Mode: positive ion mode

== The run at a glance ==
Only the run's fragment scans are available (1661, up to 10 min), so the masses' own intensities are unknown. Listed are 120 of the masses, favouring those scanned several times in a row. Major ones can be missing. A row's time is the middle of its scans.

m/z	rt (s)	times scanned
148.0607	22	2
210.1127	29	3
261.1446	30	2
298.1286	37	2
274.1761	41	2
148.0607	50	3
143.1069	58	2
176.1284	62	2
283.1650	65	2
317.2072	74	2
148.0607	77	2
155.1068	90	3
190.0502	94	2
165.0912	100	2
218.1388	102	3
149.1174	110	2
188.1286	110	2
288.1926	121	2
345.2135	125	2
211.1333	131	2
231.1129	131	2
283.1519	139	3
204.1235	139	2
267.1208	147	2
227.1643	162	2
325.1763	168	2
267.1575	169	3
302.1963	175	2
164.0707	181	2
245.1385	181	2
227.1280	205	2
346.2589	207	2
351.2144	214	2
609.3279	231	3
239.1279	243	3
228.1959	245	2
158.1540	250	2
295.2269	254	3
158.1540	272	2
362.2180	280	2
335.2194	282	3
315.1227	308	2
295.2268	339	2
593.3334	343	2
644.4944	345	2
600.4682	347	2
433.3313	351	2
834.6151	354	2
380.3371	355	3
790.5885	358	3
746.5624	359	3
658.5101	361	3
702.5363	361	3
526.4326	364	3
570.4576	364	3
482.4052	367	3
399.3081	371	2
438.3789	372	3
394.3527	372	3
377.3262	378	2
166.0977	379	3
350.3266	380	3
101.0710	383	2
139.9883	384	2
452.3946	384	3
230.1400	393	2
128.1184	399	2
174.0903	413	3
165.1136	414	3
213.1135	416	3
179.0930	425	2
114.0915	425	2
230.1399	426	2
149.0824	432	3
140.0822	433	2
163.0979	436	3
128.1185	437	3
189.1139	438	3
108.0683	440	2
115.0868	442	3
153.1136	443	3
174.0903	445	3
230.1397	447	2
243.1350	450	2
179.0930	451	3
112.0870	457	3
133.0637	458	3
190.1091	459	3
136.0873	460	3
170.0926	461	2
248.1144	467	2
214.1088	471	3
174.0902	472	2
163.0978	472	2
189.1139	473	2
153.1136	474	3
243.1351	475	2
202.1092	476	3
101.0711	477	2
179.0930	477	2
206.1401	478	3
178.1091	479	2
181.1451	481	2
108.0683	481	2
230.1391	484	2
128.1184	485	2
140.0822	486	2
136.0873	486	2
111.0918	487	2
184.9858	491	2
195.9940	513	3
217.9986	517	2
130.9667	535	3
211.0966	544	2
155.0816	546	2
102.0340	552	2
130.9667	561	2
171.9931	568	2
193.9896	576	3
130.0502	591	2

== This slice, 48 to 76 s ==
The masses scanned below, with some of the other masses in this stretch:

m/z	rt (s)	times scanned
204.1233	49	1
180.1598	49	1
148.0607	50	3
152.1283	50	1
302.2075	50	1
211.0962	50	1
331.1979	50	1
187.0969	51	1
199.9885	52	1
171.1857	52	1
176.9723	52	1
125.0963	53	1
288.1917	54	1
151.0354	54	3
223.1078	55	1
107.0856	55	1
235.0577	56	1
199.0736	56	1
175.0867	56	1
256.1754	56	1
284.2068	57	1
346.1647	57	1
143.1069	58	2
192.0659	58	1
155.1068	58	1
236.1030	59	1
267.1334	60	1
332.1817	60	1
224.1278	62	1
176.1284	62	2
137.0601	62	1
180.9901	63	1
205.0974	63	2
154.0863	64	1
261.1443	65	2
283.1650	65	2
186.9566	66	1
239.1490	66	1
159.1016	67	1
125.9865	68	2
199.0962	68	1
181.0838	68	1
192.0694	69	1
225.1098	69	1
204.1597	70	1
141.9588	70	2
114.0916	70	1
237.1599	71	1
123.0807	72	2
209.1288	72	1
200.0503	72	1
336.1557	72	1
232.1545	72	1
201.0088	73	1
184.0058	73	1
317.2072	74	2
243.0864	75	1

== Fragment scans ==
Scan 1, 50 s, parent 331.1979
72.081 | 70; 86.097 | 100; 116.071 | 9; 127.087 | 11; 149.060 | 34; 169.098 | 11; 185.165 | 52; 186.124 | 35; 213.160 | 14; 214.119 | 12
Ion C14H27N4O5+, likely [M+H]+ of C14H26N4O5; structure open.
Peak formulas, by exact mass: 72.081 C4H10N+; 86.097 C5H12N+; 116.071 C5H10NO2+; 127.087 C6H11N2O+; 149.060 C9H9O2+; 169.098 C8H13N2O2+; 185.165 C10H21N2O+; 186.124 C8H16N3O2+; 213.160 C11H21N2O2+; 214.119 C9H16N3O3+
Candidates for C14H26N4O5 [M+H]+, with the chance of each: Gln-Ala-Ile, CCC(C)C(NC(=O)C(C)NC(=O)C(N)CCC(N)=O)C(=O)O (0.06); Gln-Ala-Leu, CC(C)CC(NC(=O)C(C)NC(=O)C(N)CCC(N)=O)C(=O)O (0.05); none of these (0.89)

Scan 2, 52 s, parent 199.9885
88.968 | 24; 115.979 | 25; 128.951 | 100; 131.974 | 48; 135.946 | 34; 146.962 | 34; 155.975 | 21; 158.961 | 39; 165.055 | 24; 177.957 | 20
Likely inorganic or metal-containing ion.

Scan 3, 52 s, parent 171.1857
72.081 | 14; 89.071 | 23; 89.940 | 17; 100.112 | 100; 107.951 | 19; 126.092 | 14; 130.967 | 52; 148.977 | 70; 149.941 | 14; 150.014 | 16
Ion formula probably C10H23N2+. This scan alone may not settle the call. Much of the strong signal is not assigned to this ion.

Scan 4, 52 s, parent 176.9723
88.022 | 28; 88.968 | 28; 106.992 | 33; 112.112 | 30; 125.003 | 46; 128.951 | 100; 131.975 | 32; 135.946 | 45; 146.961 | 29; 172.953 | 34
Likely inorganic or metal-containing ion.

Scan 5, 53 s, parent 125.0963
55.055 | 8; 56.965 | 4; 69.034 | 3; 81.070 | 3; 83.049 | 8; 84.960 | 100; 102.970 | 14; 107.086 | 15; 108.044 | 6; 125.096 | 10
Ion C8H13O+, likely [M+H]+ of C8H12O; structure open. Much of the strong signal is not assigned to this ion.

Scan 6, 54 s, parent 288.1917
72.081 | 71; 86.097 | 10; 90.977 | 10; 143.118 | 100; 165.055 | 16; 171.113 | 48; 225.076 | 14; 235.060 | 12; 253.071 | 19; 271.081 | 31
[M+H]+ of C13H25N3O4; a weak lead is Ala-Val-Val, CC(N)C(=O)NC(C(=O)NC(C(=O)O)C(C)C)C(C)C or something close to it.
Peak formulas, by exact mass: 72.081 C4H10N+; 86.097 C5H12N+; 143.118 C7H15N2O+; 171.113 C8H15N2O2+

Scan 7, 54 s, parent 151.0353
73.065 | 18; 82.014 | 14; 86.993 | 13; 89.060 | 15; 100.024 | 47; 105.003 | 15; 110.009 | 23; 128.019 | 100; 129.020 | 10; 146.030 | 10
Reads as magnesium adduct ion (MgC5H7N2O2+).

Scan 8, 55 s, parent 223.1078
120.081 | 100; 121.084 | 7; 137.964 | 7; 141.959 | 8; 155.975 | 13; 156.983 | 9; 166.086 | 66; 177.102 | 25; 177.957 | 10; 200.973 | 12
[M+H]+ of C11H14N2O3; probably Glycyl-phenylalanine, NCC(=O)NC(Cc1ccccc1)C(=O)O or a near isomer. Likely class: Carboxylic acids and derivatives.
Peak formulas, by exact mass: 120.081 C8H10N+; 166.086 C9H12NO2+ loss of C2H3NO; 177.102 C10H13N2O+ loss of CH2O2

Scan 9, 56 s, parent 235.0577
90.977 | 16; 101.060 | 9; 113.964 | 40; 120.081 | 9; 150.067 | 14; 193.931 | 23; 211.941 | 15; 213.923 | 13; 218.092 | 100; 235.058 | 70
Likely inorganic or metal-containing ion. This scan alone may not settle the call.

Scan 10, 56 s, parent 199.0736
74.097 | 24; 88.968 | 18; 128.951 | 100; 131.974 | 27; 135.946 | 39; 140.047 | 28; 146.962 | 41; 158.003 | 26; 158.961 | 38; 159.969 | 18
Reads as calcium adduct ion (CaC5H16N2O2Na+). This scan alone may not settle the call.

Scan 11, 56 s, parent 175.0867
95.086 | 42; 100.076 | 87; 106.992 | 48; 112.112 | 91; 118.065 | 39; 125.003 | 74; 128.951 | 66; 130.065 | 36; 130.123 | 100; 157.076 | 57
Ion C10H11N2O+, likely [M+H]+ of C10H10N2O; structure open. Much of the strong signal is not assigned to this ion.

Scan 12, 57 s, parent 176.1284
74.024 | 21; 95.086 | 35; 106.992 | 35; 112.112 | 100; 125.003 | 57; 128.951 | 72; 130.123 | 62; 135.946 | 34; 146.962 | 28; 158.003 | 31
Ion C8H18NO3+, likely [M+H]+ of C8H17NO3; structure open. Much of the strong signal is not assigned to this ion.

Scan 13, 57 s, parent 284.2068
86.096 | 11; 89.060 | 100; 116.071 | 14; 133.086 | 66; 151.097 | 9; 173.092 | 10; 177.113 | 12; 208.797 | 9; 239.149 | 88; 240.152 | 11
Tentatively 3,6,9,12,15-Pentaoxaheptadecan-1-ol, CCOCCOCCOCCOCCOCCO (C12H26O6, [M+NH4]+). Likely class: Organooxygen compounds.
Peak formulas, by exact mass: 89.060 C4H9O2+; 133.086 C6H13O3+; 151.097 C6H15O4+; 239.149 C10H23O6+ loss of C2H7N
Candidates for C12H26O6 [M+NH4]+, with the chance of each: 3,6,9,12,15-Pentaoxaheptadecan-1-ol, CCOCCOCCOCCOCCOCCO (0.51); none of these (0.49)

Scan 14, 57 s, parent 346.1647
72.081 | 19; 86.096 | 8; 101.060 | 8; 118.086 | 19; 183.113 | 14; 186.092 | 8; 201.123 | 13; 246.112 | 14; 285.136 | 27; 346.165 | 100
Ion formula probably C19H24NO5+. This scan alone may not settle the call.
Peak formulas, by exact mass: 72.081 C4H10N+; 86.096 C5H12N+; 101.060 C5H9O2+; 118.086 C5H12NO2+; 186.092 C12H12NO+; 246.112 C14H16NO3+; 285.136 C17H19NO3+•; 346.165 C19H24NO5+ (precursor)

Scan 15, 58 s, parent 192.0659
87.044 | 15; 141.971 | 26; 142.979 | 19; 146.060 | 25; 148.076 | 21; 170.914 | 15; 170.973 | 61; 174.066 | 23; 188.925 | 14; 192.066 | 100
Composition C10H10NO3+; not identified further. This scan alone may not settle the call.

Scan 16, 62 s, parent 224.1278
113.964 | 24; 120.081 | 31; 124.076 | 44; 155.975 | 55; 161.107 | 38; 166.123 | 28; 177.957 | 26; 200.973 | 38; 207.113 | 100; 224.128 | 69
Composition C12H18NO3+; not identified further. This scan alone may not settle the call. Much of the strong signal is not assigned to this ion.

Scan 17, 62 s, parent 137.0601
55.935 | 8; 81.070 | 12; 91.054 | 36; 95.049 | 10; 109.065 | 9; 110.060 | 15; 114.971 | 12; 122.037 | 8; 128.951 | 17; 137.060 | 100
Composition C8H9O2+; not identified further.

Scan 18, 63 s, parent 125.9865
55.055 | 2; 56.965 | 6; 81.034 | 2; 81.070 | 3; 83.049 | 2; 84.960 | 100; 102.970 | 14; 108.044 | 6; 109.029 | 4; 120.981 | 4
Reads as calcium adduct ion (CaC3H4NO2+).

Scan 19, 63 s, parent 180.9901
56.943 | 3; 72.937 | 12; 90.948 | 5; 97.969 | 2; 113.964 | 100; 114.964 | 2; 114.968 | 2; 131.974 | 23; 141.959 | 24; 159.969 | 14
Likely inorganic or metal-containing ion.

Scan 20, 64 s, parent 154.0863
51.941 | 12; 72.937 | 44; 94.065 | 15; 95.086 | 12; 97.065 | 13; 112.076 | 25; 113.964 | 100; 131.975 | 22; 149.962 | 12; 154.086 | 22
Ion formula probably C8H12NO2+. Much of the strong signal is not assigned to this ion.

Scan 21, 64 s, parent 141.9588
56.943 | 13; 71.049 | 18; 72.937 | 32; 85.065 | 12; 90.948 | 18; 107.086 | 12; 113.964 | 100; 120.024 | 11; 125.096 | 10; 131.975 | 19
Reads as iron adduct ion (FeC3H4NO2+).

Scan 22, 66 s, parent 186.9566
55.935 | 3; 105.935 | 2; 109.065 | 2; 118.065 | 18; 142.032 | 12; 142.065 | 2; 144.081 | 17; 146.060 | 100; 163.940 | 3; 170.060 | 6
Reads as iron adduct ion (FeC4H5NO4+). This scan alone may not settle the call.

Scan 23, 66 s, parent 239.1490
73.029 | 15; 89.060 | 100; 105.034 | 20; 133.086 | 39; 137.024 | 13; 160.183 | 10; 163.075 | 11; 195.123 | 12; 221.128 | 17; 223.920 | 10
[M+H]+ of C10H22O6, probably pentaethylene glycol, OCCOCCOCCOCCOCCO.
Peak formulas, by exact mass: 73.029 C3H5O2+; 89.060 C4H9O2+ (*CCOCCO); 105.034 C7H5O+; 133.086 C6H13O3+ (*CCOCCOCCO); 195.123 C8H19O5+ loss of C2H4O
Candidates for C10H22O6 [M+H]+, with the chance of each: pentaethylene glycol, OCCOCCOCCOCCOCCO (0.81); none of these (0.19)

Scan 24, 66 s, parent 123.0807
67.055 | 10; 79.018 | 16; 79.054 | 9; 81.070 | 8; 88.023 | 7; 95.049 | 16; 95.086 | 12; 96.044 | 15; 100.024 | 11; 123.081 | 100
Ion C8H11O+, likely [M+H]+ of C8H10O; structure open.

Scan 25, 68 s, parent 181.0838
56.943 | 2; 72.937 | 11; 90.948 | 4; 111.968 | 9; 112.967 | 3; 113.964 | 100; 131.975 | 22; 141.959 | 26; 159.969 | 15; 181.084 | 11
Composition C8H14NaO3+; not identified further. Another ion of the same compound would help confirm this. Much of the strong signal is not assigned to this ion.

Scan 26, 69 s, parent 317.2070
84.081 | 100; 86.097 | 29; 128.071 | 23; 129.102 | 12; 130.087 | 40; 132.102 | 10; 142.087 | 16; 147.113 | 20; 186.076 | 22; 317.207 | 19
Ion C15H29N2O5+, likely [M+H]+ of C15H28N2O5; structure open. Likely class: Carboxylic acids and derivatives.
Peak formulas, by exact mass: 84.081 C5H10N+; 86.097 C5H12N+; 128.071 C6H10NO2+; 129.102 C6H13N2O+; 130.087 C6H12NO2+; 132.102 C6H14NO2+; 142.087 C7H12NO2+; 147.113 C6H15N2O2+; 186.076 C8H12NO4+; 317.207 C15H29N2O5+ (precursor)
Candidates for C15H28N2O5 [M+H]+, with the chance of each: 9-[[(5S)-5-amino-5-carboxypentyl]amino]-9-oxononanoic acid, NC(CCCCNC(=O)CCCCCCCC(=O)O)C(=O)O (0.13); 9-[[(1S)-5-amino-1-carboxypentyl]amino]-9-oxononanoic acid, NCCCCC(NC(=O)CCCCCCCC(=O)O)C(=O)O (in silico) (0.04); none of these (0.83)

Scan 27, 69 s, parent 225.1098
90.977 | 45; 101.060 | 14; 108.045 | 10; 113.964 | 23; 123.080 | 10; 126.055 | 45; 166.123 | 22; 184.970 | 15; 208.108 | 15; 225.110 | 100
By mass alone: 101.060 C5H9O2+.

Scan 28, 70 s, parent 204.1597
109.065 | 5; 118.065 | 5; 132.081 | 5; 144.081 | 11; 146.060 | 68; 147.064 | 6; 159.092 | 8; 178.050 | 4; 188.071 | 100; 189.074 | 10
Composition C10H22NO3+; not identified further. This scan alone may not settle the call. Much of the strong signal is not assigned to this ion.

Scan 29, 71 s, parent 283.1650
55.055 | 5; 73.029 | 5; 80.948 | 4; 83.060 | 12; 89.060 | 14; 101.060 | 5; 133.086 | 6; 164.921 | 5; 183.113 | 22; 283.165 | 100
Ion C14H23N2O4+, likely [M+H]+ of C14H22N2O4; structure open. This scan alone may not settle the call.
Peak formulas, by exact mass: 55.055 C4H7+; 73.029 C3H5O2+; 83.060 C4H7N2+; 101.060 C5H9O2+; 183.113 C9H15N2O2+; 283.165 C14H23N2O4+ (precursor)

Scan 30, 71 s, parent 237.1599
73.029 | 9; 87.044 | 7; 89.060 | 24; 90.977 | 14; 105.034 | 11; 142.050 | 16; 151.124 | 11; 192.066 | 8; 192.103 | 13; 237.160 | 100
Ion formula probably C13H21N2O2+.
Peak formulas, by exact mass: 73.029 C3H5O2+; 87.044 C4H7O2+; 105.034 C7H5O+; 151.124 C9H15N2+ loss of C4H6O2; 192.103 C11H14NO2+ loss of C2H7N; 237.160 C13H21N2O2+ (precursor)
Candidates for C13H20N2O2 [M+H]+, with the chance of each: Cc1cccc(N(CCN(C)C)CC(=O)O)c1 (in silico) (0.11); CCN(CCN(C)C)c1cccc(C(=O)O)c1 (in silico) (0.04); none of these (0.85)

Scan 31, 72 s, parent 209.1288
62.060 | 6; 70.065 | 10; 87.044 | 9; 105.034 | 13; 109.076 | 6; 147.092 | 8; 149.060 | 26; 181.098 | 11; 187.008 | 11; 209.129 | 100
Ion formula probably C11H17N2O2+.
Peak formulas, by exact mass: 62.060 C2H8NO+; 70.065 C4H8N+; 87.044 C4H7O2+; 105.034 C7H5O+; 109.076 C6H9N2+; 147.092 C9H11N2+ loss of C2H6O2; 149.060 C9H9O2+ loss of C2H8N2; 181.098 C9H13N2O2+ loss of C2H4; 209.129 C11H17N2O2+ (precursor)

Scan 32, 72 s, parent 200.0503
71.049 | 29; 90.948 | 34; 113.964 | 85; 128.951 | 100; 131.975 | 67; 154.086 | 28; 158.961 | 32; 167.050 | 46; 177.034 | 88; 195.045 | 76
By mass alone: 71.049 C4H7O+.

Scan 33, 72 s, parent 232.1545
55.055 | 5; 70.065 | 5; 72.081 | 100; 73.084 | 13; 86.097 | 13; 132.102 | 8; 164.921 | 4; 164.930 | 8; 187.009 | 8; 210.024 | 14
Composition C11H22NO4+; not identified further. This scan alone may not settle the call.
Peak formulas, by exact mass: 55.055 C4H7+; 70.065 C4H8N+; 72.081 C4H10N+; 86.097 C5H12N+; 132.102 C6H14NO2+

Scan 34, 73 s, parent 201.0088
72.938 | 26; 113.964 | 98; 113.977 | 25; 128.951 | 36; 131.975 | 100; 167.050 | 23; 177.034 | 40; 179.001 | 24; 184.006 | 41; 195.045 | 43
Reads as iron adduct ion (FeC7H10N2Na+).

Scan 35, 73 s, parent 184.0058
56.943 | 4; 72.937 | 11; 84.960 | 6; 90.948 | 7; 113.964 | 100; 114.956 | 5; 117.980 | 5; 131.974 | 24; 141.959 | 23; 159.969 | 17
Likely inorganic or metal-containing ion.

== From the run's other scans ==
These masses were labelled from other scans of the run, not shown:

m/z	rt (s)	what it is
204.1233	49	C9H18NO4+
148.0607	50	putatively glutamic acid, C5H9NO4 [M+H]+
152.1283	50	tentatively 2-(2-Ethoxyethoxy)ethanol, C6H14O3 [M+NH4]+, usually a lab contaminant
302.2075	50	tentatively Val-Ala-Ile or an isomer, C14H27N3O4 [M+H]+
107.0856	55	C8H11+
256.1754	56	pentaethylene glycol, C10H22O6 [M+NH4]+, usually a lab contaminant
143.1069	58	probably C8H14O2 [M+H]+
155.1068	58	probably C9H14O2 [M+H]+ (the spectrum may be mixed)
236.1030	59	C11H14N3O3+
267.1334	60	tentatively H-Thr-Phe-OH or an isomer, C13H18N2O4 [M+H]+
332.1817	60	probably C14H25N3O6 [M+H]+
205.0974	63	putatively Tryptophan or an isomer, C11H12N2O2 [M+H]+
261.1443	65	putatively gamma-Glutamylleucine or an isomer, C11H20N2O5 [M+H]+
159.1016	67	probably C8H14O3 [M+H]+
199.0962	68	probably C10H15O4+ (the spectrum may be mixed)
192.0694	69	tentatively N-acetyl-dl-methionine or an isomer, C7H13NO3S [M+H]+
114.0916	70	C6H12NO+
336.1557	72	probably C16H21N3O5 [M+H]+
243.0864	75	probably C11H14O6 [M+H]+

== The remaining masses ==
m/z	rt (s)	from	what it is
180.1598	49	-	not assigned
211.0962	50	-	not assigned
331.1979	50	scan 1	probably C14H26N4O5 [M+H]+
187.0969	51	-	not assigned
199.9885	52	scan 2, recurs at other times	probably an inorganic or metal-containing ion (perhaps background, or a peak's tail)
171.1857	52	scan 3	tentatively C10H23N2+ (the spectrum may be mixed)
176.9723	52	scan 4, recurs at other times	probably an inorganic or metal-containing ion (perhaps background, or a peak's tail)
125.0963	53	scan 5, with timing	probably [M+H-H2O]+ of the molecule that gives 143.1069 (C8H14O2)
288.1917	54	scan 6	tentatively Ala-Val-Val or an isomer, C13H25N3O4 [M+H]+
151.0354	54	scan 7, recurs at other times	probably a magnesium adduct ion (perhaps background, or a peak's tail)
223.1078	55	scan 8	likely Glycyl-phenylalanine or an isomer, C11H14N2O3 [M+H]+
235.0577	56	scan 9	probably an inorganic or metal-containing ion
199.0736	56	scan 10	probably a calcium adduct ion
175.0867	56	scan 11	probably C10H10N2O [M+H]+ (the spectrum may be mixed)
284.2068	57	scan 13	tentatively 3,6,9,12,15-Pentaoxaheptadecan-1-ol, C12H26O6 [M+NH4]+, usually a lab contaminant
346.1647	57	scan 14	tentatively C19H24NO5+
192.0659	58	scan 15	probably C10H10NO3+
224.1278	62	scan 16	probably C12H18NO3+ (the spectrum may be mixed)
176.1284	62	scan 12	probably C8H17NO3 [M+H]+ (the spectrum may be mixed)
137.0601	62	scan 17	probably C8H9O2+
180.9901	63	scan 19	probably an inorganic or metal-containing ion
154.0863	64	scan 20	tentatively C8H12NO2+ (the spectrum may be mixed)
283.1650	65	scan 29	probably C14H22N2O4 [M+H]+
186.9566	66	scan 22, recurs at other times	probably an iron adduct ion (perhaps background, or a peak's tail)
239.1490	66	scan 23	likely pentaethylene glycol, C10H22O6 [M+H]+, usually a lab contaminant
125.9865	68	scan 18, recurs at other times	probably a calcium adduct ion (perhaps background, or a peak's tail)
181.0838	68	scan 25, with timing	probably [M+Na]+ of the molecule that gives 159.1016 (C8H14O3)
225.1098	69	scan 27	not assigned
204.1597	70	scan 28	probably C10H22NO3+ (the spectrum may be mixed)
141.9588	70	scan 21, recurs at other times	probably an iron adduct ion (perhaps background, or a peak's tail)
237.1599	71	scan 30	tentatively C13H21N2O2+
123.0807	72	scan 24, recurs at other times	probably C8H10O [M+H]+ (perhaps background, or a peak's tail)
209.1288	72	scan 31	tentatively C11H17N2O2+
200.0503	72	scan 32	not assigned
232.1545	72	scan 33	probably C11H22NO4+
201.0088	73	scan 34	probably an iron adduct ion
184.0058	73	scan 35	probably an inorganic or metal-containing ion
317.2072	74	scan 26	probably C15H28N2O5 [M+H]+

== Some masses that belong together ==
- At 58 s, 2 masses probably come from one molecule, C8H14O2: 143.1069 [M+H]+ and 125.0963 [M+H-H2O]+.
- At 67 s, 2 masses probably come from one molecule, C8H14O3: 159.1016 [M+H]+ and 181.0838 [M+Na]+.